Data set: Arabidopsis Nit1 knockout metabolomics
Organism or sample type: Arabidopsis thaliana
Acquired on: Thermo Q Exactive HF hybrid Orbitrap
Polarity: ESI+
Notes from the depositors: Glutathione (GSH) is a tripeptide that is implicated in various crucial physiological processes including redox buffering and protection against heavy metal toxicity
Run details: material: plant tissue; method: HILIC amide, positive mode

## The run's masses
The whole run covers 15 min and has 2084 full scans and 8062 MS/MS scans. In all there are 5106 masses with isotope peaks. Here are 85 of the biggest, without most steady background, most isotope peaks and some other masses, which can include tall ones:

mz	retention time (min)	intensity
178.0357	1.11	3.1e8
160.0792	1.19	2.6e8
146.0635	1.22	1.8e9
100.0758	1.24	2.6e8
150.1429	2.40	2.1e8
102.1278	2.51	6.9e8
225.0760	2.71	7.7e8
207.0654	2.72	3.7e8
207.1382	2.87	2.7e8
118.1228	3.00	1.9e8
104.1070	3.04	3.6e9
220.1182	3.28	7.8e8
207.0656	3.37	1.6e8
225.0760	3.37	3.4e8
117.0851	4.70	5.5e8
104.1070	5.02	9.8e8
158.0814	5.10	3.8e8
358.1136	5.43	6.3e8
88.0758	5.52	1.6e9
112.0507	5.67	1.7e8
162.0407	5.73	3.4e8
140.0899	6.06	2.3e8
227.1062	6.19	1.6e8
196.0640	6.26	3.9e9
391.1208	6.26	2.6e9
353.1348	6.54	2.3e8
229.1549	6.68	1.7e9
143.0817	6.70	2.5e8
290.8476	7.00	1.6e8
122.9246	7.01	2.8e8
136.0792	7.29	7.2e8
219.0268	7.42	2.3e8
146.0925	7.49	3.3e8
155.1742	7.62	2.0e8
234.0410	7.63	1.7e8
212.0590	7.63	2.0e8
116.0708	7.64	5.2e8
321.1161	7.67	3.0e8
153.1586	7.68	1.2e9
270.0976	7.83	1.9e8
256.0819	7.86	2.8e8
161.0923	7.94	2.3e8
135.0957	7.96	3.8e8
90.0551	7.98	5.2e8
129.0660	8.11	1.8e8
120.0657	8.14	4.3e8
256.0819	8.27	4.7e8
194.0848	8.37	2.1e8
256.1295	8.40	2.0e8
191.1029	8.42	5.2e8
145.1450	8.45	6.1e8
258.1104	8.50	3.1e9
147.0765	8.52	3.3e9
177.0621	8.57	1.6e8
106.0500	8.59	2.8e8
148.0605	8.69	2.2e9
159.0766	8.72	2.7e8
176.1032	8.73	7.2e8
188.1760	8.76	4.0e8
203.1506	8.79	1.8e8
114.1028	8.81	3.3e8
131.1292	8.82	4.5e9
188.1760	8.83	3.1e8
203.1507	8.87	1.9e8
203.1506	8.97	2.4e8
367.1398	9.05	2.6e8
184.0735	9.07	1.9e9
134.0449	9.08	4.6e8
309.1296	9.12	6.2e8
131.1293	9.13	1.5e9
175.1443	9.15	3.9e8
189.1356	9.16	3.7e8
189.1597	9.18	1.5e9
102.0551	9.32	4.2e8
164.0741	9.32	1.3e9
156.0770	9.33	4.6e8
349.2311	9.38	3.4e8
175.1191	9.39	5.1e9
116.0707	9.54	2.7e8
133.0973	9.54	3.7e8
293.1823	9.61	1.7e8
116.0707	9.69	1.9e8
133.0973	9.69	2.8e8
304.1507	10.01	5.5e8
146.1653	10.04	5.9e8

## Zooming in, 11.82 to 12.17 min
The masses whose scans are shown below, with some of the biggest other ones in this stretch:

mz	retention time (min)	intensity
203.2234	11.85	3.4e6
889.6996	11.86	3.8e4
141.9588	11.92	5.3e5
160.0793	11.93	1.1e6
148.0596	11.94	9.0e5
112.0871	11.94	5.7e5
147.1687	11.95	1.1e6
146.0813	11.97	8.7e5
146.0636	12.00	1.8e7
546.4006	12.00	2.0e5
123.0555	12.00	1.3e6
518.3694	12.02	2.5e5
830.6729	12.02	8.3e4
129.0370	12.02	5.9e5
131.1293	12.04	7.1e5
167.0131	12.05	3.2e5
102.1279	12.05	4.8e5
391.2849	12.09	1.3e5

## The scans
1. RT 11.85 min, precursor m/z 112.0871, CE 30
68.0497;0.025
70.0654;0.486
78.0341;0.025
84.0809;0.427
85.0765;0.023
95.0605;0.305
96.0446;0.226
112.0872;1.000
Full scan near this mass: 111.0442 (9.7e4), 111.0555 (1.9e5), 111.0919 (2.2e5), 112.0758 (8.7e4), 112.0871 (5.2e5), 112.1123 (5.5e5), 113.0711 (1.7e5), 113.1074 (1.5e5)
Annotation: C5H10N3+; most likely C5H9N3 as [M+H]+. No structure assigned. The spectrum may be mixed.
Fragment ions: 112.0872 C5H10N3+ (precursor) | 95.0605 C5H7N2+ (NH3 lost) | 85.0765 C4H9N2+ (HCN lost) | 70.0654 C4H8N+ (CH2N2 lost) | 68.0497 C4H6N+ (CH4N2 lost)
Ranked candidates for C5H9N3 [M+H]+: 2,5-dihydropyrrole-1-carboximidamide, N=C(N)N1CC=CC1, p=0.14 | Histamine, NCCc1c[nH]cn1, p=0.10 | none of these, p=0.76

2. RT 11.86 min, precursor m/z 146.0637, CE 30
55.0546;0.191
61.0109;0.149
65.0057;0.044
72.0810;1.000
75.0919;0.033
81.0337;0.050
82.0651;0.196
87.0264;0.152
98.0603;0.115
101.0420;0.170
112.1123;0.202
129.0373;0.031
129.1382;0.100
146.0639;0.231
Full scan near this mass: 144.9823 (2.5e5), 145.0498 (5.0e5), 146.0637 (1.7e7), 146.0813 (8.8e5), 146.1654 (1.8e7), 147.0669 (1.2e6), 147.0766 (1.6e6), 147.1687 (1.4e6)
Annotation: C6H12NOS+; most likely C6H11NOS as [M+H]+. No structure assigned. Likely class: Sulfoxides. The spectrum may be mixed.
Fragment ions: 146.0639 C6H12NOS+ (precursor) | 101.0420 C5H9S+ (CH3NO lost) | 98.0603 C5H8NO+ (CH4S lost) | 87.0264 C4H7S+ (C2H5NO lost) | 82.0651 C5H8N+ (CH4OS lost) | 81.0337 C5H5O+ | 72.0810 C4H10N+ (C2H2OS lost) | 65.0057 CH5OS+ (C5H7N lost) | 61.0109 C2H5S+ (C4H7NO lost) | 55.0546 C4H7+ (C2H5NOS lost)
Ranked candidates for C6H11NOS [M+H]+: 5-methylsulfinylpentyl nitrile, C[S+]([O-])CCCCC#N, p=0.54 | none of these, p=0.46

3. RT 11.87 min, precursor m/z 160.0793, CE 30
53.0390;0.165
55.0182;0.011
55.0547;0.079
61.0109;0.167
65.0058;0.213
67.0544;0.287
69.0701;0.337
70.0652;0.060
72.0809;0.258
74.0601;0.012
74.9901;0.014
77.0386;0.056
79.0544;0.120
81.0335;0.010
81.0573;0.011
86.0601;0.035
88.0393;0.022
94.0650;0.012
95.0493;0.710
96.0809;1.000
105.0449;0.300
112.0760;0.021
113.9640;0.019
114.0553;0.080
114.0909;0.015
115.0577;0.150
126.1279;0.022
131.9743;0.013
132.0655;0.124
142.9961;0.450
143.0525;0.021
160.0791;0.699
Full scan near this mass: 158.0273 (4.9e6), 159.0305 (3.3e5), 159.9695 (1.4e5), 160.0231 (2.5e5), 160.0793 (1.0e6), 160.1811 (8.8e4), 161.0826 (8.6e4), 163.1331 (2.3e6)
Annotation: Tentatively 6-methylsulfinylhexanenitrile, C[S+]([O-])CCCCCC#N (C7H13NOS, [M+H]+).
Fragment ions: 160.0791 C7H14NOS+ (precursor) | 115.0577 C6H11S+ (CH3NO lost) | 96.0809 C6H10N+ (CH4OS lost) | 95.0493 C6H7O+ | 79.0544 C6H7+ | 77.0386 C6H5+ | 72.0809 C4H10N+ (C3H4OS lost) | 70.0652 C4H8N+ (C3H6OS lost) | 69.0701 C5H9+ (C2H5NOS lost) | 67.0544 C5H7+ (C2H7NOS lost) | 65.0058 CH5OS+ (C6H9N lost) | 61.0109 C2H5S+ (C5H9NO lost) | 55.0547 C4H7+ (C3H7NOS lost) | 53.0390 C4H5+ (C3H9NOS lost)
Ranked candidates for C7H13NOS [M+H]+: 6-methylsulfinylhexanenitrile, C[S+]([O-])CCCCCC#N, p=0.51 | 6-(methylthio)hexanenitrile oxide, CSCCCCCC#[N+][O-], p=0.07 | none of these, p=0.42

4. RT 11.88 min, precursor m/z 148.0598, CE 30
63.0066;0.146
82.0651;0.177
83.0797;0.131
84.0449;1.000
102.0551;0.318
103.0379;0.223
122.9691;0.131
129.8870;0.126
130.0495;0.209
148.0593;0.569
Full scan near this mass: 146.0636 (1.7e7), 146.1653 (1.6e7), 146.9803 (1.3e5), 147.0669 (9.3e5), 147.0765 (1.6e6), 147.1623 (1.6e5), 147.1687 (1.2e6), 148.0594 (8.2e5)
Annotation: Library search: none. No formula scored well. Losses from the precursor: H2O to 130.0495, CH3NO to 103.0379, CH2O2 to 102.0551. Low-mass fragments fit 102.0551 C4H8NO2+, 84.0449 C4H6NO+, 82.0651 C5H8N+. Often a marker: 84.0449 (glutamate or glutamine fragment); isomers are possible.

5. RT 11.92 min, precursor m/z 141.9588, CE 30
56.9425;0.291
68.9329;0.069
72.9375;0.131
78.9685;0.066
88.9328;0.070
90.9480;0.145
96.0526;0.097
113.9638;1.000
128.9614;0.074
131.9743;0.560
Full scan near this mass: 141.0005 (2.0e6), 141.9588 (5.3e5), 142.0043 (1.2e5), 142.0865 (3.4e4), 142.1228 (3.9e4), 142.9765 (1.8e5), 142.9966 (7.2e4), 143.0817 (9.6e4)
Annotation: Reads as inorganic or metal-containing ion.

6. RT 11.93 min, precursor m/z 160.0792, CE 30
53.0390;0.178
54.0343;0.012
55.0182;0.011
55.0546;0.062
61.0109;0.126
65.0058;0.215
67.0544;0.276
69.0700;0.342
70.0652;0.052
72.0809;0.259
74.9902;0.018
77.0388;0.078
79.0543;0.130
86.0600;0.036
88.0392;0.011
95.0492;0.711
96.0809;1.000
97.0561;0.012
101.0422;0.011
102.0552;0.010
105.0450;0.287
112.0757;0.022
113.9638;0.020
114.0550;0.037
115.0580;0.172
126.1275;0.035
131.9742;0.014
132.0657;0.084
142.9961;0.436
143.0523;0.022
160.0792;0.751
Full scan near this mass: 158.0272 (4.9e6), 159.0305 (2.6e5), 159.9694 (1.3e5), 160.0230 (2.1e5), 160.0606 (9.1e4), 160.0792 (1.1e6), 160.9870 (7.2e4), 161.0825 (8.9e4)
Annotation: Tentatively 6-methylsulfinylhexanenitrile, C[S+]([O-])CCCCCC#N (C7H13NOS, [M+H]+).
Fragment ions: 160.0792 C7H14NOS+ (precursor) | 115.0580 C6H11S+ (CH3NO lost) | 96.0809 C6H10N+ (CH4OS lost) | 95.0492 C6H7O+ | 79.0543 C6H7+ | 77.0388 C6H5+ | 72.0809 C4H10N+ (C3H4OS lost) | 70.0652 C4H8N+ (C3H6OS lost) | 69.0700 C5H9+ (C2H5NOS lost) | 67.0544 C5H7+ (C2H7NOS lost) | 65.0058 CH5OS+ (C6H9N lost) | 61.0109 C2H5S+ (C5H9NO lost) | 55.0546 C4H7+ (C3H7NOS lost) | 53.0390 C4H5+ (C3H9NOS lost)
Ranked candidates for C7H13NOS [M+H]+: 6-methylsulfinylhexanenitrile, C[S+]([O-])CCCCCC#N, p=0.51 | 6-(methylthio)hexanenitrile oxide, CSCCCCCC#[N+][O-], p=0.07 | none of these, p=0.42

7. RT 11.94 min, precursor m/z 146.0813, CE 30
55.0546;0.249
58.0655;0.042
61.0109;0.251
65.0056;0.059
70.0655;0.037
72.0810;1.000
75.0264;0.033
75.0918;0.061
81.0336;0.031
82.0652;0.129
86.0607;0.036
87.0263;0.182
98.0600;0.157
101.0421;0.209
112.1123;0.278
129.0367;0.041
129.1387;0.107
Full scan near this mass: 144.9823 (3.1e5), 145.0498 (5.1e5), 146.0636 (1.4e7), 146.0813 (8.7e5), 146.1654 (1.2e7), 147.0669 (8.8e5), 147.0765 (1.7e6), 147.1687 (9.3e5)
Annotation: C6H12NO3+; most likely C6H11NO3 as [M+H]+. No structure assigned. Likely class: Carboxylic acids and derivatives. The spectrum may be mixed.
Fragment ions: 98.0600 C5H8NO+ (CH4O2 lost) | 82.0652 C5H8N+ (CH2O2 + H2O lost) | 72.0810 C4H10N+ (C2H2O3 lost) | 58.0655 C3H8N+ (C3H4O3 lost) | 55.0546 C4H7+ (C2H5NO3 lost)
Ranked candidates for C6H11NO3 [M+H]+: 2-formamido-3-methylbutanoic acid, CC(C)C(NC=O)C(=O)O, p=0.07 | 3-amino-4-methyl-2-oxopentanoic acid, CC(C)C(N)C(=O)C(=O)O, p=0.05 | N-Isobutyrylglycine, CC(C)C(=O)NCC(=O)O, p=0.04 | none of these, p=0.84

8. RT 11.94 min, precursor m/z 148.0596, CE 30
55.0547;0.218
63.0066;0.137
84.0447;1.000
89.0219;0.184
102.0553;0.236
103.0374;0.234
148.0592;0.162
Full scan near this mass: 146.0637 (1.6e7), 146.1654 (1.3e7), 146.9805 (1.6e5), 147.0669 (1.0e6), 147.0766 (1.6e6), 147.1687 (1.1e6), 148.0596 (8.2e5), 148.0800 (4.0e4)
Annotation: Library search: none. No formula scored well. Losses from the precursor: CH3NO to 103.0374. Low-mass fragments fit 102.0553 C4H8NO2+, 84.0447 C4H6NO+. Often a marker: 84.0447 (glutamate or glutamine fragment); isomers are possible.

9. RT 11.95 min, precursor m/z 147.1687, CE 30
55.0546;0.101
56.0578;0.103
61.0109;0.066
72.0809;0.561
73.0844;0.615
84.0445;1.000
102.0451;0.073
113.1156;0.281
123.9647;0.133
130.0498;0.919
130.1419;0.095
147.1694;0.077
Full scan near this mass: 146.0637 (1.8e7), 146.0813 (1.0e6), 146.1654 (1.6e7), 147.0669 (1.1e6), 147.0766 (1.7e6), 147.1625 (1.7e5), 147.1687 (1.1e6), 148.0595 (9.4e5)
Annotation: Ion formula C7H20N3+; adduct and structure open. The selected precursor is its M+1 isotope peak. The spectrum may be mixed.

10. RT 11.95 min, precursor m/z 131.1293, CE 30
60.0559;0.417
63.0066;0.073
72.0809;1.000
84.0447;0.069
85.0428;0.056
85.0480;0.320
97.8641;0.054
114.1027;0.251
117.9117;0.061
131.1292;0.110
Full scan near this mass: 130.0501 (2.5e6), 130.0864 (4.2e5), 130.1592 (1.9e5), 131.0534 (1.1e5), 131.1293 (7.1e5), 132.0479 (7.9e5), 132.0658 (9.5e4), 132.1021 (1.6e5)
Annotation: Tentatively Agmatine, N=C(N)NCCCCN (C5H14N4, [M+H]+). Likely class: Organonitrogen compounds.
Fragment ions: 131.1292 C5H15N4+ (precursor) | 114.1027 C5H12N3+ (NH3 lost) | 72.0809 C4H10N+ (CH5N3 lost)
Ranked candidates for C5H14N4 [M+H]+: Agmatine, N=C(N)NCCCCN, p=0.69 | none of these, p=0.31

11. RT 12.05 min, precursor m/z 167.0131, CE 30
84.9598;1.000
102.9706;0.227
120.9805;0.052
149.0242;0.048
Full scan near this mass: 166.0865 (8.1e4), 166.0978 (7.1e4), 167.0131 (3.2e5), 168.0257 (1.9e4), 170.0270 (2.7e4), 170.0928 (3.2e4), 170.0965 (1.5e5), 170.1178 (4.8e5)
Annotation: Reads as inorganic or metal-containing ion.

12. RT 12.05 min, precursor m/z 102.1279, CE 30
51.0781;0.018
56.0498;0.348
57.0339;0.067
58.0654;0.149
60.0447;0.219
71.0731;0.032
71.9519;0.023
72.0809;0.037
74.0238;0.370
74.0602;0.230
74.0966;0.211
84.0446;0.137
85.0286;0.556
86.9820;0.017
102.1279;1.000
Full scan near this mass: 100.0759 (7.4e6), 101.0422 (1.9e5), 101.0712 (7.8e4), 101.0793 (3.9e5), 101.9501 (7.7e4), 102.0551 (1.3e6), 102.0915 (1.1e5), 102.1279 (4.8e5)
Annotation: C6H16N+; most likely C6H15N as [M+H]+. No structure assigned. The spectrum may be mixed.

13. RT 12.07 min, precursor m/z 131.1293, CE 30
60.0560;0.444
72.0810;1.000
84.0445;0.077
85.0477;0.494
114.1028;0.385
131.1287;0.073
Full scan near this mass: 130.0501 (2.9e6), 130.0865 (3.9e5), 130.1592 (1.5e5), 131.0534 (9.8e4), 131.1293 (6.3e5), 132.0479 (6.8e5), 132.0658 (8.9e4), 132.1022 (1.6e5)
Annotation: Tentatively Agmatine, N=C(N)NCCCCN (C5H14N4, [M+H]+). Likely class: Organonitrogen compounds.
Fragment ions: 131.1287 C5H15N4+ (precursor) | 114.1028 C5H12N3+ (NH3 lost) | 72.0810 C4H10N+ (CH5N3 lost)
Ranked candidates for C5H14N4 [M+H]+: Agmatine, N=C(N)NCCCCN, p=0.69 | none of these, p=0.31

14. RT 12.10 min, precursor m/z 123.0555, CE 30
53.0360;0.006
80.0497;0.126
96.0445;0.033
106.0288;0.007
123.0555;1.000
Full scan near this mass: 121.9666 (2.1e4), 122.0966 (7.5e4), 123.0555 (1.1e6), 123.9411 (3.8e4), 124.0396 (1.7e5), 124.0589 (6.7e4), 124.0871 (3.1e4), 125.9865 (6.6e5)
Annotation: Likely Nicotinamide, NC(=O)c1cccnc1 (C6H6N2O, [M+H]+). Likely class: Pyridines and derivatives.
Fragment ions: 123.0555 C6H7N2O+ (precursor) | 106.0288 C6H4NO+ (NH3 lost) | 96.0445 C5H6NO+ (HCN lost) | 80.0497 C5H6N+ (HNCO lost)
Ranked candidates for C6H6N2O [M+H]+: Nicotinamide, NC(=O)c1cccnc1, p=0.75 | none of these, p=0.25

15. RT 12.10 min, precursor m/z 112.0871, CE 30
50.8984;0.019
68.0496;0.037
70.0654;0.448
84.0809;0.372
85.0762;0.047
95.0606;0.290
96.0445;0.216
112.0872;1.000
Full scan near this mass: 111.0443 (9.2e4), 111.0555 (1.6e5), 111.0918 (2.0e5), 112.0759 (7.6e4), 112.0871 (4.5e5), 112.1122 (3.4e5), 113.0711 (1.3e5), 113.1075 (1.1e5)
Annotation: C5H10N3+; most likely C5H9N3 as [M+H]+. No structure assigned. The spectrum may be mixed.
Fragment ions: 112.0872 C5H10N3+ (precursor) | 95.0606 C5H7N2+ (NH3 lost) | 85.0762 C4H9N2+ (HCN lost) | 70.0654 C4H8N+ (CH2N2 lost) | 68.0496 C4H6N+ (CH4N2 lost)
Ranked candidates for C5H9N3 [M+H]+: 2,5-dihydropyrrole-1-carboximidamide, N=C(N)N1CC=CC1, p=0.14 | Histamine, NCCc1c[nH]cn1, p=0.10 | none of these, p=0.76

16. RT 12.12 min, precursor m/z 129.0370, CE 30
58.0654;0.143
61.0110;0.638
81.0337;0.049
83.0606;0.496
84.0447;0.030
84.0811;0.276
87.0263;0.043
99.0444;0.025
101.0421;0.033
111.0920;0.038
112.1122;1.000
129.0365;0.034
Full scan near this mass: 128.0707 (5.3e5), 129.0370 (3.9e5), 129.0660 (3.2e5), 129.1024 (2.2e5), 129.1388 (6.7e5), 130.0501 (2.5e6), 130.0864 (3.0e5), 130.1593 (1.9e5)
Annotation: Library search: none. No formula scored well. Low-mass fragments fit 83.0606 C4H7N2+. The spectrum may be mixed.

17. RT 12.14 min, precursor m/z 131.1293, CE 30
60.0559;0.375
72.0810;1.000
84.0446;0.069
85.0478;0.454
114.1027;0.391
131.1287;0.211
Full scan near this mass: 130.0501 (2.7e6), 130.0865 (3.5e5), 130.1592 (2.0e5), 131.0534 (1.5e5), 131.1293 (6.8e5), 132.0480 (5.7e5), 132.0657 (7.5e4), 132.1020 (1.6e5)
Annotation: Tentatively Agmatine, N=C(N)NCCCCN (C5H14N4, [M+H]+). Likely class: Organonitrogen compounds.
Fragment ions: 131.1287 C5H15N4+ (precursor) | 114.1027 C5H12N3+ (NH3 lost) | 72.0810 C4H10N+ (CH5N3 lost)
Ranked candidates for C5H14N4 [M+H]+: Agmatine, N=C(N)NCCCCN, p=0.69 | none of these, p=0.31

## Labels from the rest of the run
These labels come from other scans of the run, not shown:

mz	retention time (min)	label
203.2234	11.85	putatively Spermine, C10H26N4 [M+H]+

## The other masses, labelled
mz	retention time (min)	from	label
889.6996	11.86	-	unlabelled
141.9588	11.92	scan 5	probably an inorganic or metal-containing ion
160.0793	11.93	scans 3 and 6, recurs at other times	tentatively 6-methylsulfinylhexanenitrile, C7H13NOS [M+H]+ (perhaps background, or a peak's tail)
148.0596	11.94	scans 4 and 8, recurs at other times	unlabelled (perhaps background, or a peak's tail)
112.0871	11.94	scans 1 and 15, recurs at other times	probably C5H9N3 [M+H]+ (the spectrum may be mixed) (perhaps background, or a peak's tail)
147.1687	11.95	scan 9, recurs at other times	perhaps an isotope peak of C7H20N3+ (perhaps background, or a peak's tail)
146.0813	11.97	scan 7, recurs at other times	probably C6H11NO3 [M+H]+ (the spectrum may be mixed) (perhaps background, or a peak's tail)
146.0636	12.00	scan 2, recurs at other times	probably C6H11NOS [M+H]+ (the spectrum may be mixed) (perhaps background, or a peak's tail)
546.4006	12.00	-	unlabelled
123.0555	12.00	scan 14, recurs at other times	likely Nicotinamide, C6H6N2O [M+H]+ (perhaps background, or a peak's tail)
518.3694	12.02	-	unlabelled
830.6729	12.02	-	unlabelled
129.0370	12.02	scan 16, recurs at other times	unlabelled (perhaps background, or a peak's tail)
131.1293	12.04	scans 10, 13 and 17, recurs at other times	tentatively Agmatine, C5H14N4 [M+H]+ (perhaps background, or a peak's tail)
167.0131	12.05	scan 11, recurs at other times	probably an inorganic or metal-containing ion (perhaps background, or a peak's tail)
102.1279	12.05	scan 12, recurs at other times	probably C6H15N [M+H]+ (the spectrum may be mixed) (perhaps background, or a peak's tail)
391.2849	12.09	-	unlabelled